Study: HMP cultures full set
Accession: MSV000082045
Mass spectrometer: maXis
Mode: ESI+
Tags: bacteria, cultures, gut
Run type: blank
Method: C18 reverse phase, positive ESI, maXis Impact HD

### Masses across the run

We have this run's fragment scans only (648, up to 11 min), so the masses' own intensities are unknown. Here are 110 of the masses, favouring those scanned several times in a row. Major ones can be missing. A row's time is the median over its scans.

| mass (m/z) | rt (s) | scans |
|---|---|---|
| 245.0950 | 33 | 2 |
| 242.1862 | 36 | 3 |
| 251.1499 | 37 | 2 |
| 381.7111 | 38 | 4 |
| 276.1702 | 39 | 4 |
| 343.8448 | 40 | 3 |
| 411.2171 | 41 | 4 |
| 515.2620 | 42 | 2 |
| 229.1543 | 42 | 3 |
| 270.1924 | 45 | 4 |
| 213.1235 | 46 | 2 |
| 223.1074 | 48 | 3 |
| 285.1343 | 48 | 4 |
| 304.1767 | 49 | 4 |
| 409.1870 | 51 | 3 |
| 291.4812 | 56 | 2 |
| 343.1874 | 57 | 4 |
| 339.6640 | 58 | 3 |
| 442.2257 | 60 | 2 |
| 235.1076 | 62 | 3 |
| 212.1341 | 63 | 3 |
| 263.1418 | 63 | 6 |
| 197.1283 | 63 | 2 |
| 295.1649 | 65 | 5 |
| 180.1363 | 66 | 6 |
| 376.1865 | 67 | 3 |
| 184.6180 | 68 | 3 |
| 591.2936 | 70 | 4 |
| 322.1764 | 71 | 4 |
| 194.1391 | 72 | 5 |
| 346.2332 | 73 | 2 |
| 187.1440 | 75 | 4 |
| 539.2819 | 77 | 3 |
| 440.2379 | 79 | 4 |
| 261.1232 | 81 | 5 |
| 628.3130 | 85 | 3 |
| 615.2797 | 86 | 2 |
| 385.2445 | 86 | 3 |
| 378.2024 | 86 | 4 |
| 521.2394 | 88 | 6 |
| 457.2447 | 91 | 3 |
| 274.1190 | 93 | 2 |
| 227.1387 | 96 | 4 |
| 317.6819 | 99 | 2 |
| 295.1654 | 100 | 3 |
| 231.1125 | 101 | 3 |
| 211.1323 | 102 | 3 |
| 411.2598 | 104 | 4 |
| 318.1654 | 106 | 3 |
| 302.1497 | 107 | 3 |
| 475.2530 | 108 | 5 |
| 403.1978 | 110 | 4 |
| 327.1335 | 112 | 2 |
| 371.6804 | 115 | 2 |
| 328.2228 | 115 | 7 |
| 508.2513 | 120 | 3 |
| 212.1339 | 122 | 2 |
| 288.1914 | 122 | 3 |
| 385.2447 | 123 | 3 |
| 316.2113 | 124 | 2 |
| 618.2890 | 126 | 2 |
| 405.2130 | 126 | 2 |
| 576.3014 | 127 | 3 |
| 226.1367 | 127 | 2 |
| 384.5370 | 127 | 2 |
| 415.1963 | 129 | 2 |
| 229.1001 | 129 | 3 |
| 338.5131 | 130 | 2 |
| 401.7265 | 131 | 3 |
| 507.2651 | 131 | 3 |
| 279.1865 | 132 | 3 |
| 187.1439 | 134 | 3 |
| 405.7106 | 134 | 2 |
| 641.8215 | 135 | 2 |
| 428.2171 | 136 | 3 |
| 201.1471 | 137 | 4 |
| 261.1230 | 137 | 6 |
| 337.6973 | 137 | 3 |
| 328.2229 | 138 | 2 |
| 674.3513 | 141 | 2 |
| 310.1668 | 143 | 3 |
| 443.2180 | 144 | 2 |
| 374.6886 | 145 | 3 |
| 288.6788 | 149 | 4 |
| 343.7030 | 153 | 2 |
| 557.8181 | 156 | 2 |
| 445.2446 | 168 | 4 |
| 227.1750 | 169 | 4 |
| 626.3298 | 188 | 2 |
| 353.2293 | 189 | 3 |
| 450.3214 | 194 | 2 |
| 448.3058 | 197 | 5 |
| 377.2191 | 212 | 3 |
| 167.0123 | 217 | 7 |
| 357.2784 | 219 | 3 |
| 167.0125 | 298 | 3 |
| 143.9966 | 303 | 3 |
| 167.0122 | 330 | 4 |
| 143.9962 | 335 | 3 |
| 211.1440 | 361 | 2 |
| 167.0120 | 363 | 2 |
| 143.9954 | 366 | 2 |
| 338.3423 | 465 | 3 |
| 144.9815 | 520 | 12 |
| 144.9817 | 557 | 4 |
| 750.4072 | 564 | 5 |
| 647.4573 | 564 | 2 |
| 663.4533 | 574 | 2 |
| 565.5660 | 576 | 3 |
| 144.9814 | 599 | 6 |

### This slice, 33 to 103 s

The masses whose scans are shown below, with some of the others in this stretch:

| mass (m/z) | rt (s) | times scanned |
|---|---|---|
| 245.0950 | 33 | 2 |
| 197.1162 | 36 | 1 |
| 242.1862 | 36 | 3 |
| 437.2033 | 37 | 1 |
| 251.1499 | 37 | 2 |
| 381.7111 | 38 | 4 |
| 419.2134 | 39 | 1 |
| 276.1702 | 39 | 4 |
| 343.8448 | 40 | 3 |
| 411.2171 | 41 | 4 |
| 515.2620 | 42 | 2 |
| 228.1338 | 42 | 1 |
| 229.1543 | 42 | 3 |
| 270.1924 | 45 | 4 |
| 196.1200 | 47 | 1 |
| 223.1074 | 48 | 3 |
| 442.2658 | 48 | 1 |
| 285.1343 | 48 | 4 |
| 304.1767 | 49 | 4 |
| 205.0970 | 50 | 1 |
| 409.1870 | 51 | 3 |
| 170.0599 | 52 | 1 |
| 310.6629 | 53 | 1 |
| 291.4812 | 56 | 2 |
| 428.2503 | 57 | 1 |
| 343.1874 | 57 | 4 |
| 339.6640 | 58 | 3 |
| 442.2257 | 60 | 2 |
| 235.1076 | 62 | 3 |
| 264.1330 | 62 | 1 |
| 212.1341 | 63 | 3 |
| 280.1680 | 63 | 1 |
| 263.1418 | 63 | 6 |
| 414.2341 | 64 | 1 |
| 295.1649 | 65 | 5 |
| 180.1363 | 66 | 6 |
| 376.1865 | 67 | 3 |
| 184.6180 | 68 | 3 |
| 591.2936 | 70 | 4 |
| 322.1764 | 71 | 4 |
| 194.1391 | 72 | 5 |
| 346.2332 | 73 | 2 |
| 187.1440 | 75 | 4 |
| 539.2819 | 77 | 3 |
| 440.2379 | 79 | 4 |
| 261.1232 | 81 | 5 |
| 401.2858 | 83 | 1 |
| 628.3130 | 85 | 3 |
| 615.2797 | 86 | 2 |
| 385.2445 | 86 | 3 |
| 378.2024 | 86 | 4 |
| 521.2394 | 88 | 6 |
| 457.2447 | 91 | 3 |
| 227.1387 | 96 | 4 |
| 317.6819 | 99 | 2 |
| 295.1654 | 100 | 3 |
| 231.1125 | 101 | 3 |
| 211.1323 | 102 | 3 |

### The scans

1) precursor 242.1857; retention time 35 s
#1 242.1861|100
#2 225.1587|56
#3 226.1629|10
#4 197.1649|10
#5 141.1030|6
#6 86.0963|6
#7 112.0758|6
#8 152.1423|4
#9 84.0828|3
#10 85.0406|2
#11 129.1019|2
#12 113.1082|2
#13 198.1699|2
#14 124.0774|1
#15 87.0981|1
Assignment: Ion C12H24N3O2+, likely [M+H]+ of C12H23N3O2; structure open.
Peak formulas, by exact mass: 242.1861: C12H24N3O2+ precursor | 225.1587: C12H21N2O2+ loss of NH3 | 197.1649: C11H21N2O+ loss of CH3NO | 152.1423: C10H18N+ loss of C2H6N2O2 | 141.1030: C7H13N2O+ | 112.0758: C6H10NO+ | 86.0963: C5H12N+ | 85.0406: C3H5N2O+
Possible structures for C12H23N3O2 [M+H]+ (probability): 3-(4-aminobutyl)-6-(2-methylpropyl)piperazine-2,5-dione, CC(C)CC1NC(=O)C(CCCCN)NC1=O 0.40 | 3-(4-aminobutyl)-6-[(2S)-butan-2-yl]piperazine-2,5-dione, CCC(C)C1NC(=O)C(CCCCN)NC1=O (in silico) 0.10 | something else 0.50

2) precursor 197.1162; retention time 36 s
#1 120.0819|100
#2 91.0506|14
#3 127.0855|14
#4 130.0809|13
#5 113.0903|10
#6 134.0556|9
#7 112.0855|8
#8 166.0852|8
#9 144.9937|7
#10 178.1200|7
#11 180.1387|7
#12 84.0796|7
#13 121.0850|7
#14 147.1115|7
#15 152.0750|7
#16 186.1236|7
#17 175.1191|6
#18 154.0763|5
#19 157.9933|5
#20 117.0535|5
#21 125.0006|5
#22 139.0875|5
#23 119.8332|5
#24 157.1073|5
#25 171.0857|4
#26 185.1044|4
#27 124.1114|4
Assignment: Small ions: 117.0535 C5H9O3+. No confident formula. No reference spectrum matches.

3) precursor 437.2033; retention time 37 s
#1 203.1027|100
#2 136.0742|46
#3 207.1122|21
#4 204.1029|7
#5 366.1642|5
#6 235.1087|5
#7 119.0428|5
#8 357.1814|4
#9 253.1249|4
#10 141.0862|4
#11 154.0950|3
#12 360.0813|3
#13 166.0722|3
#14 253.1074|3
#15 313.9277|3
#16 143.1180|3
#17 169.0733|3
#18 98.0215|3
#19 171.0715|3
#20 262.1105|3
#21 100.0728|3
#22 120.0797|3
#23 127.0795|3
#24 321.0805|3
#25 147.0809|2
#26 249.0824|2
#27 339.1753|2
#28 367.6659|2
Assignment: Ion C20H29N4O7+, likely [M+H]+ of C20H28N4O7; structure open.
Peak formulas, by exact mass: 366.1642: C17H24N3O6+ loss of C3H5NO | 235.1087: C12H15N2O3+ | 207.1122: C11H15N2O2+ | 204.1029: C12H14NO2+ | 203.1027: C8H15N2O4+
Possible structures for C20H28N4O7 [M+H]+ (probability): CC(N)C(=O)NC(Cc1ccc(O)cc1)C(=O)N1CCCC1C(=O)NC(CO)C(=O)O (in silico) 0.21 | something else 0.79

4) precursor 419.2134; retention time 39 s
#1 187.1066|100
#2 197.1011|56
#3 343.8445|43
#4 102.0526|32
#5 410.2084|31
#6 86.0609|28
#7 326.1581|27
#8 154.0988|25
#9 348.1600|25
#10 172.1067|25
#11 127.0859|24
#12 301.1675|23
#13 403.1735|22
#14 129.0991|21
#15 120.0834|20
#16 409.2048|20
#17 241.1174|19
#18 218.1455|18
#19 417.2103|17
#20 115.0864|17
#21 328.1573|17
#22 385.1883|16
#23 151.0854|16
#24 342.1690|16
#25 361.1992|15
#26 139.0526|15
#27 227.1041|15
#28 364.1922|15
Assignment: Small ions: 115.0864 C5H11N2O+, 86.0609 C4H8NO+. No confident formula. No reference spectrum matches.

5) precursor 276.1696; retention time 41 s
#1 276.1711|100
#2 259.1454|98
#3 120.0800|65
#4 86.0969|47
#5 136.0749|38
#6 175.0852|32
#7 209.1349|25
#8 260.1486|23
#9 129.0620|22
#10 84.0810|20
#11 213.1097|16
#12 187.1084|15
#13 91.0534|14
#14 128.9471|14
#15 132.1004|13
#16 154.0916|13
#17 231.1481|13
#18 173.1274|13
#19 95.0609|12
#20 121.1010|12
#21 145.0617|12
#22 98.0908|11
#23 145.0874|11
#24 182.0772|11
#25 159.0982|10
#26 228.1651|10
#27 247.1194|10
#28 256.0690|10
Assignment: Tentative composition C15H22N3O2+.
Peak formulas, by exact mass: 276.1711: C15H22N3O2+ precursor | 259.1454: C15H19N2O2+ loss of NH3 | 231.1481: C14H19N2O+ loss of CH3NO | 187.1084: C11H13N3+• | 175.0852: C10H11N2O+ | 173.1274: C8H17N2O2+ | 145.0874: C10H11N+• | 136.0749: C8H10NO+ | 132.1004: C6H14NO2+ | 121.1010: C9H13+ | 120.0800: C8H10N+ | 95.0609: C5H7N2+ | 91.0534: C7H7+ | 86.0969: C5H12N+ | 84.0810: C5H10N+

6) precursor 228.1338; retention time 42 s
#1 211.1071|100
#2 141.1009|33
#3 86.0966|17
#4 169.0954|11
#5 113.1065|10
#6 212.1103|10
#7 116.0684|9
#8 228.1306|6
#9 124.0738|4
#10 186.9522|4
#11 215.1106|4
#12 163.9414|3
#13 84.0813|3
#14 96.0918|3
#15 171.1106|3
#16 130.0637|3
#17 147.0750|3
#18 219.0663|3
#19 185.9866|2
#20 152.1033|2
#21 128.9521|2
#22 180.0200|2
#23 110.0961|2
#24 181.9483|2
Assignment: Ion C10H18N3O3+, likely [M+H]+ of C10H17N3O3; structure open.
Peak formulas, by exact mass: 211.1071: C10H15N2O3+ loss of NH3 | 169.0954: C8H13N2O2+ loss of C2H5NO | 141.1009: C7H13N2O+ loss of C3H5NO2 | 113.1065: C6H13N2+ | 86.0966: C5H12N+
Possible structures for C10H17N3O3 [M+H]+ (probability): CC(C)CC1NC(=O)C(CC(N)=O)NC1=O 0.30 | Cordycedipeptide A, CCC(C)C1NC(=O)C(CC(N)=O)NC1=O 0.12 | something else 0.58

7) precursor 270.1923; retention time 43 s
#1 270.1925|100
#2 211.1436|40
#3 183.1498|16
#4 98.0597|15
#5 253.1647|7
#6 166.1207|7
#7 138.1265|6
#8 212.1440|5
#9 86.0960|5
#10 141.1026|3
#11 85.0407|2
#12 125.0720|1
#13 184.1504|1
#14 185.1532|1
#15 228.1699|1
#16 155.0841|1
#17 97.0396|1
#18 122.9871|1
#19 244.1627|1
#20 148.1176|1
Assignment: Ion C12H24N5O2+, likely [M+H]+ of C12H23N5O2; structure open. Class: Carboxylic acids and derivatives.
Peak formulas, by exact mass: 270.1925: C12H24N5O2+ precursor | 253.1647: C12H21N4O2+ loss of NH3 | 211.1436: C11H19N2O2+ loss of CH5N3 | 183.1498: C10H19N2O+ loss of C2H5N3O | 166.1207: C8H14N4+• | 141.1026: C7H13N2O+ | 138.1265: C9H16N+ | 98.0597: C5H8NO+ | 86.0960: C5H12N+
Possible structures for C12H23N5O2 [M+H]+ (probability): cyclo(L-Leu-Arg), CC(C)CC1NC(=O)C(CCCNC(=N)N)NC1=O 0.44 | CCC(C)C1NC(=O)C(CCCNC(=N)N)NC1=O (in silico) 0.07 | something else 0.49

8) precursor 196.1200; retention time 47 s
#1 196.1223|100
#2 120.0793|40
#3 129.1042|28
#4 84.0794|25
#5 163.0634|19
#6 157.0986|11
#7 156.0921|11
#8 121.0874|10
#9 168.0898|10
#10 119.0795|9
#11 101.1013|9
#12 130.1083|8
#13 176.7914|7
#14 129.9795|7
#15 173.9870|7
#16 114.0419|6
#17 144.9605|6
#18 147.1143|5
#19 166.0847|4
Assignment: Mass differences fit C2H5NO2 to 121.0874. No confident formula. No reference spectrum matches.

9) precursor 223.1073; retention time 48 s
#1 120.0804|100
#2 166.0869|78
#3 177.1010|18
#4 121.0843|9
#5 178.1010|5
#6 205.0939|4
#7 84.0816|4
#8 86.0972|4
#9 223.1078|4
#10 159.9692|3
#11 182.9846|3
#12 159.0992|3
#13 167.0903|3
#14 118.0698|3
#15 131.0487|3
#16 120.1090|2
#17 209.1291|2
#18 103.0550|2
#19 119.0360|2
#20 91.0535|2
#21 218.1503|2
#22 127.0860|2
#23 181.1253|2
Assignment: [M+H]+, C11H14N2O3, NCC(=O)NC(Cc1ccccc1)C(=O)O, Glycyl-L-phenylalanine [level 2]. Belongs to Organic acids and derivatives / Carboxylic acids and derivatives.
Peak formulas, by exact mass: 223.1078: C11H15N2O3+ precursor | 177.1010: C10H13N2O+ loss of CH2O2 | 166.0869: C9H12NO2+ (*NC(Cc1ccccc1)C(=O)O) | 131.0487: C9H7O+ loss of C2H8N2O2 | 120.0804: C8H10N+ phenylalanine immonium | 103.0550: C8H7+

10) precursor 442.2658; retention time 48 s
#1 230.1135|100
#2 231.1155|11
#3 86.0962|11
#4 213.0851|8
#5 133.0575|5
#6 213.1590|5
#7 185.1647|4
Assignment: Ion C20H36N5O6+, likely [M+H]+ of C20H35N5O6; structure open.
Peak formulas, by exact mass: 230.1135: C9H16N3O4+ | 213.1590: C11H21N2O2+ | 86.0962: C5H12N+
Possible structures for C20H35N5O6 [M+H]+ (probability): CCC(C)C(N)C(=O)NC(C(=O)N1CCCC1C(=O)NC(CC(N)=O)C(=O)O)C(C)C (in silico) 0.10 | CC(C)CC(N)C(=O)NC(C(=O)N1CCCC1C(=O)NC(CC(N)=O)C(=O)O)C(C)C (in silico) 0.07 | something else 0.83

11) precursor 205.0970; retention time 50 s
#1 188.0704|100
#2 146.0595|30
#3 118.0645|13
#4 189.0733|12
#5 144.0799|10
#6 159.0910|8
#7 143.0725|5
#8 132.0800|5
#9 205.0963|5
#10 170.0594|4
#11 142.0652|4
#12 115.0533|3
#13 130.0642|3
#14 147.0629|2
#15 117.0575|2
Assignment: Putatively Tryptophan (C11H12N2O2, [M+H]+): NC(Cc1c[nH]c2ccccc12)C(=O)O Ambiguous: O=C(O)CNCc1c[nH]c2ccccc12 fits too.
Peak formulas, by exact mass: 205.0963: C11H13N2O2+ precursor | 188.0704: C11H10NO2+ loss of NH3 | 170.0594: C11H8NO+ loss of H2O + NH3 | 159.0910: C10H11N2+ loss of CH2O2 | 146.0595: C9H8NO+ loss of C2H5NO | 144.0799: C10H10N+ loss of CH3NO2 | 142.0652: C10H8N+ loss of CH5NO2 | 132.0800: C9H10N+ loss of C2H3NO2 | 130.0642: C9H8N+ loss of C2H5NO2 | 118.0645: C8H8N+ loss of C3H5NO2 | 115.0533: C9H7+ loss of C2H6N2O2

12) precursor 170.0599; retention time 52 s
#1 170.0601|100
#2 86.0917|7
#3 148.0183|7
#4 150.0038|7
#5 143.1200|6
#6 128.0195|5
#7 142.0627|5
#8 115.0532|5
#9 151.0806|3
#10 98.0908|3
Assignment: Ion formula C11H8NO+; adduct and structure open. A better scan would help confirm this.

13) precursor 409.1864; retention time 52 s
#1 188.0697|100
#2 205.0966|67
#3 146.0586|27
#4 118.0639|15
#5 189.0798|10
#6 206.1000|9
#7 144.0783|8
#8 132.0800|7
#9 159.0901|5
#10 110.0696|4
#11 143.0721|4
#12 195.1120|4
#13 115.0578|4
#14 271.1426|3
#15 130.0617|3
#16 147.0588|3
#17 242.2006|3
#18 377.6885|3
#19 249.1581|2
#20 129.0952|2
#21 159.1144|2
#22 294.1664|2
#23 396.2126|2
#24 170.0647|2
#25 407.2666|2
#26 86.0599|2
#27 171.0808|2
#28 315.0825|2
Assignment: Comes out with scan 11, and the two masses fit one molecule, C11H12N2O2, as [M+H]+ there and [2M+H]+ here. The ion is then C22H25N4O4+.
Peak formulas, by exact mass: 205.0966: C11H13N2O2+ | 188.0697: C11H10NO2+ | 159.0901: C10H11N2+ | 146.0586: C9H8NO+ | 132.0800: C9H10N+ | 118.0639: C8H8N+

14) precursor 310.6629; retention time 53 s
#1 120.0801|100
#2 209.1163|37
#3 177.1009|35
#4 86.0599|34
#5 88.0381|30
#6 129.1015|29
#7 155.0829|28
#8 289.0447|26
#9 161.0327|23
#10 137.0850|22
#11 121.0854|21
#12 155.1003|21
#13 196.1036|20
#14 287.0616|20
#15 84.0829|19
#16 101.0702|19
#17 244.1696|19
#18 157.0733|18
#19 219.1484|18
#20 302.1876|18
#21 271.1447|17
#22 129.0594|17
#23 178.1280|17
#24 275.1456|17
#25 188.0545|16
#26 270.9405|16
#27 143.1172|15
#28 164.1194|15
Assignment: Small ions: 101.0702 C4H9N2O+, 88.0381 C3H6NO2+, 86.0599 C4H8NO+. No confident formula. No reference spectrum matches.

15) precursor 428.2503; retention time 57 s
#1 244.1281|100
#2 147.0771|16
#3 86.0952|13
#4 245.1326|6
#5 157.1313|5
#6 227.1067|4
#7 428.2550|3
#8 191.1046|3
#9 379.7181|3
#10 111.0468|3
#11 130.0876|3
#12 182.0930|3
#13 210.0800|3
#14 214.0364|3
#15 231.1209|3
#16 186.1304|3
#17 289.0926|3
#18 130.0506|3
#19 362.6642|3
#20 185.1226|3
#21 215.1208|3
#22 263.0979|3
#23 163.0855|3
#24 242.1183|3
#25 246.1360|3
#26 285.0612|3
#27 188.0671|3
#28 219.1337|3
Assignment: Ion C19H34N5O6+, likely [M+H]+ of C19H33N5O6; structure open.
Peak formulas, by exact mass: 244.1281: C10H18N3O4+ | 227.1067: C15H15O2+ | 147.0771: C5H11N2O3+ | 86.0952: C5H12N+
Possible structures for C19H33N5O6 [M+H]+ (probability): CCC(C)C(NC(=O)C(C)N)C(=O)N1CCCC1C(=O)NC(CCC(N)=O)C(=O)O (in silico) 0.14 | CC(C)CC(NC(=O)C(C)N)C(=O)N1CCCC1C(=O)NC(CCC(N)=O)C(=O)O (in silico) 0.09 | something else 0.77

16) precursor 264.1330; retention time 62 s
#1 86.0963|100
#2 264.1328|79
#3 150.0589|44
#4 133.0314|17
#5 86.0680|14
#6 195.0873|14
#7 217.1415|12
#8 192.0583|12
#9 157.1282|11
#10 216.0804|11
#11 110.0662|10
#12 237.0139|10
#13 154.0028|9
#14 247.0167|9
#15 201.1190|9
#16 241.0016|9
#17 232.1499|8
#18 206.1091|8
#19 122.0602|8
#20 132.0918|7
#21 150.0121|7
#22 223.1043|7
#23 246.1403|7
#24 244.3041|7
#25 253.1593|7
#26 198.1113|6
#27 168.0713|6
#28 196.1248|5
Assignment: Tentative composition C11H19N3NaO3+. Another ion of the same compound would help confirm this.

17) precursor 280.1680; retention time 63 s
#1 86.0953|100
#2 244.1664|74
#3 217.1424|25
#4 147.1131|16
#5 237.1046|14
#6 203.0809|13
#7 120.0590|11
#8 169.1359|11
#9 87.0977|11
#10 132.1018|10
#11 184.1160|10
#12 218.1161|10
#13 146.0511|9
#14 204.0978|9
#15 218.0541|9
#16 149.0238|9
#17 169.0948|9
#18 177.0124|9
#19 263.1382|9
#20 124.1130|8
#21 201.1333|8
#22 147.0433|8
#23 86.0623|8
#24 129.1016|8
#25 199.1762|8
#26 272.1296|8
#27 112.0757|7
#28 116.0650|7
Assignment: Tentative composition C11H26N3O3S+. Another ion of the same compound would help confirm this.
Peak formulas, by exact mass: 244.1664: C11H22N3O3+ | 184.1160: C10H18NS+ | 147.1131: C6H15N2O2+ | 147.0433: C9H7O2+ | 132.1018: C6H14NO2+ | 129.1016: C6H13N2O+ | 120.0590: C3H10N3S+ | 112.0757: C6H10NO+ | 86.0953: C5H12N+

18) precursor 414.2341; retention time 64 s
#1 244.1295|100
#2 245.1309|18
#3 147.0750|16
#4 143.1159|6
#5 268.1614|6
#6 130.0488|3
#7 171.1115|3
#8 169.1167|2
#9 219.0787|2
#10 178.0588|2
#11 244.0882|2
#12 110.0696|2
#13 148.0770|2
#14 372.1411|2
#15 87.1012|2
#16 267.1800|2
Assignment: Ion C18H32N5O6+, likely [M+H]+ of C18H31N5O6; structure open.
Peak formulas, by exact mass: 268.1614: C8H22N5O5+ | 244.1295: C10H18N3O4+ | 147.0750: C5H11N2O3+
Possible structures for C18H31N5O6 [M+H]+ (probability): CCC(C)C(NC(=O)CN)C(=O)N1CCCC1C(=O)NC(CCC(N)=O)C(=O)O (in silico) 0.15 | CC(C)CC(NC(=O)CN)C(=O)N1CCCC1C(=O)NC(CCC(N)=O)C(=O)O (in silico) 0.06 | something else 0.79

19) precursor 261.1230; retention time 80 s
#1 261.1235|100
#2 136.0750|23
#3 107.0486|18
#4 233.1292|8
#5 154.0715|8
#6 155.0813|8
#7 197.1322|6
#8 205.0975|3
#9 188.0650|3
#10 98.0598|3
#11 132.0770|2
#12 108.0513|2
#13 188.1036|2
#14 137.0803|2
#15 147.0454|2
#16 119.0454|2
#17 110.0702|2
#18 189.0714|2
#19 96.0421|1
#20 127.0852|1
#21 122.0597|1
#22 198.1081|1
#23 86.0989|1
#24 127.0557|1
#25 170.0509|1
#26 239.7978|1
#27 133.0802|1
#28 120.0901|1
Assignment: Ion formula C14H17N2O3+; adduct and structure open. May be an in-source fragment.
Peak formulas, by exact mass: 261.1235: C14H17N2O3+ precursor | 233.1292: C13H17N2O2+ loss of CO | 205.0975: C11H13N2O2+ loss of C3H4O | 155.0813: C7H11N2O2+ | 136.0750: C8H10NO+ | 127.0852: C6H11N2O+ | 122.0597: C7H8NO+ | 119.0454: C3H7N2O3+ | 107.0486: C7H7O+ | 98.0598: C5H8NO+

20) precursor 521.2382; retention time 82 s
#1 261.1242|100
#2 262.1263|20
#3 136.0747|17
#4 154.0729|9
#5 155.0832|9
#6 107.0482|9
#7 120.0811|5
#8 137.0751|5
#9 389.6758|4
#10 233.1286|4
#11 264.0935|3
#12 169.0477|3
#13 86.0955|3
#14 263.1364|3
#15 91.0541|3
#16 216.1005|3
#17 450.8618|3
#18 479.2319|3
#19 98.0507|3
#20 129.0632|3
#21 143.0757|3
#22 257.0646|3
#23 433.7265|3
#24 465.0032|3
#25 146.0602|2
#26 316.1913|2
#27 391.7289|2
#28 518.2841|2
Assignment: Ion formula C28H33N4O6+; adduct and structure open. Class: Carboxylic acids and derivatives.
Peak formulas, by exact mass: 261.1242: C14H17N2O3+ | 136.0747: C8H10NO+ | 120.0811: C8H10N+ | 107.0482: C7H7O+

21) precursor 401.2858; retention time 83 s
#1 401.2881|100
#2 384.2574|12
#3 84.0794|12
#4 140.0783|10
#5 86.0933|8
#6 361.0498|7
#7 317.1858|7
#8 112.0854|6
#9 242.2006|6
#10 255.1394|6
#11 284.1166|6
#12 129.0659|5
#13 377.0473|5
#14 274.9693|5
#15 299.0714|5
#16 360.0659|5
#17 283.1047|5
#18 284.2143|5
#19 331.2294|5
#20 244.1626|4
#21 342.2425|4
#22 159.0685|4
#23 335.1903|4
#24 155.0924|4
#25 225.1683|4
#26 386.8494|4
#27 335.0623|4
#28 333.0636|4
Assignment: Tentative composition C18H37N6O4+. A better scan would help confirm this.

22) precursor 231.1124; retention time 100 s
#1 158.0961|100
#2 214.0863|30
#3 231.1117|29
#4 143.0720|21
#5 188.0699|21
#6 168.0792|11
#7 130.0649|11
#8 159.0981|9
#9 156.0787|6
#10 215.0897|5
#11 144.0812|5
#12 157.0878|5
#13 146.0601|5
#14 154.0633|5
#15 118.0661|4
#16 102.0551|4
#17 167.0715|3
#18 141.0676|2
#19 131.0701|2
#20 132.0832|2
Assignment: Neutral formula C13H14N2O2 ([M+H]+); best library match Tetrahydroharman-3-carboxylic acid, SMILES CC1NC(C(=O)O)Cc2c1[nH]c1ccccc21.
Peak formulas, by exact mass: 231.1117: C13H15N2O2+ precursor | 214.0863: C13H12NO2+ loss of NH3 | 188.0699: C11H10NO2+ loss of C2H5N | 168.0792: C12H10N+ loss of CH5NO2 | 158.0961: C11H12N+ loss of C2H3NO2 | 146.0601: C9H8NO+ loss of C4H7NO | 144.0812: C10H10N+ loss of C3H5NO2 | 143.0720: C10H9N+• | 130.0649: C9H8N+ indolylmethyl (quinolinium) | 102.0551: C4H8NO2+

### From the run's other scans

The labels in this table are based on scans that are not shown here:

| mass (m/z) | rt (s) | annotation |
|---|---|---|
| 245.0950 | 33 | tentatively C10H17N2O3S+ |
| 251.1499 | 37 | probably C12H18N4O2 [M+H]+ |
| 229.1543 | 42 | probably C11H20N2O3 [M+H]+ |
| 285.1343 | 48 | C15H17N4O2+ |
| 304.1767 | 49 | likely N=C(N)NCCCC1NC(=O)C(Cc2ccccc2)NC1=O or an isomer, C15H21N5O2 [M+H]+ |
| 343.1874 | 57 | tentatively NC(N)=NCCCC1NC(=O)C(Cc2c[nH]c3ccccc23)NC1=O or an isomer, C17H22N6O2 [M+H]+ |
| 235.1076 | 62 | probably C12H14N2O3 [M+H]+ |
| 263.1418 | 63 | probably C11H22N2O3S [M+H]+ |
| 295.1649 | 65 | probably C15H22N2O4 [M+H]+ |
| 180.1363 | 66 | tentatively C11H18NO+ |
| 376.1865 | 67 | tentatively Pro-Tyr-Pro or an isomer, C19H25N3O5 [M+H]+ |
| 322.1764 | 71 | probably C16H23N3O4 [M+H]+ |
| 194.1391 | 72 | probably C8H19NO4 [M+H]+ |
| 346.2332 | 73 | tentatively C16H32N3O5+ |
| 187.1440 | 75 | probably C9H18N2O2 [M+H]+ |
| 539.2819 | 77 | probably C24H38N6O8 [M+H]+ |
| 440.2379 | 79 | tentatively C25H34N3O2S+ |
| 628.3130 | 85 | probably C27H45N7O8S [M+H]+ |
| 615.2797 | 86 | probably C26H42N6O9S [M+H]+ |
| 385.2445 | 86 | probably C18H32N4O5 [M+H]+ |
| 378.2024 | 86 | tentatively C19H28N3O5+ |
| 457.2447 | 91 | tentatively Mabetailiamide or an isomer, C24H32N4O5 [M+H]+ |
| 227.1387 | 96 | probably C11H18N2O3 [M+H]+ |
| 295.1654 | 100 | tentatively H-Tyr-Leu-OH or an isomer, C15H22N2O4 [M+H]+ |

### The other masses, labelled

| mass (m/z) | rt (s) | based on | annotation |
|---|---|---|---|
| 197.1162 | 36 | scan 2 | no label |
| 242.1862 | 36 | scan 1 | probably C12H23N3O2 [M+H]+ |
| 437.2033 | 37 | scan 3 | probably C20H28N4O7 [M+H]+ |
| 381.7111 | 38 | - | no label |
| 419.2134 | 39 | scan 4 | no label |
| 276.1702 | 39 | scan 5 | tentatively C15H22N3O2+ |
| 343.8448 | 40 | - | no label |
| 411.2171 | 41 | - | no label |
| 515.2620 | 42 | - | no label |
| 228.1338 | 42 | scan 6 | probably C10H17N3O3 [M+H]+ |
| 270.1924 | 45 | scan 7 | probably C12H23N5O2 [M+H]+ |
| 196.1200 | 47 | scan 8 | no label |
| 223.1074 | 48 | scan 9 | putatively Glycyl-L-phenylalanine, C11H14N2O3 [M+H]+ |
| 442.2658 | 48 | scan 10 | probably C20H35N5O6 [M+H]+ |
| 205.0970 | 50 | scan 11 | putatively Tryptophan or an isomer, C11H12N2O2 [M+H]+ |
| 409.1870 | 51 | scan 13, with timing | probably [2M+H]+ of the molecule that gives 205.0970 (putatively Tryptophan or an isomer) |
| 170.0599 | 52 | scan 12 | probably C11H8NO+ |
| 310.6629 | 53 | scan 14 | no label |
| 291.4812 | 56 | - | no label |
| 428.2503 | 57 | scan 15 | probably C19H33N5O6 [M+H]+ |
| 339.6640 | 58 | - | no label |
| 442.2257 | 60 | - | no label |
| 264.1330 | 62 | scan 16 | tentatively C11H19N3NaO3+ |
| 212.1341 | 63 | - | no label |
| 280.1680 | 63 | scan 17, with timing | probably [M+NH4]+ of the molecule that gives 263.1418 (C11H22N2O3S) |
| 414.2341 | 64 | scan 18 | probably C18H31N5O6 [M+H]+ |
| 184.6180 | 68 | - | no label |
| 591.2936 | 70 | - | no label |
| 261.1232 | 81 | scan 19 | C14H17N2O3+ |
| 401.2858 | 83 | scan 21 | tentatively C18H37N6O4+ |
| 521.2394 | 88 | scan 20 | C28H33N4O6+ |
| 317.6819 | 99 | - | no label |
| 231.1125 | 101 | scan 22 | putatively Tetrahydroharman-3-carboxylic acid, C13H14N2O2 [M+H]+ |
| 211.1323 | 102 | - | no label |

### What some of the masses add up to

- At 50 s, 2 masses probably come from one molecule, putatively Tryptophan or an isomer (C11H12N2O2): 205.0970 [M+H]+ and 409.1870 [2M+H]+.
- At 63 s, 2 masses probably come from one molecule, C11H22N2O3S: 263.1418 [M+H]+ and 280.1680 [M+NH4]+.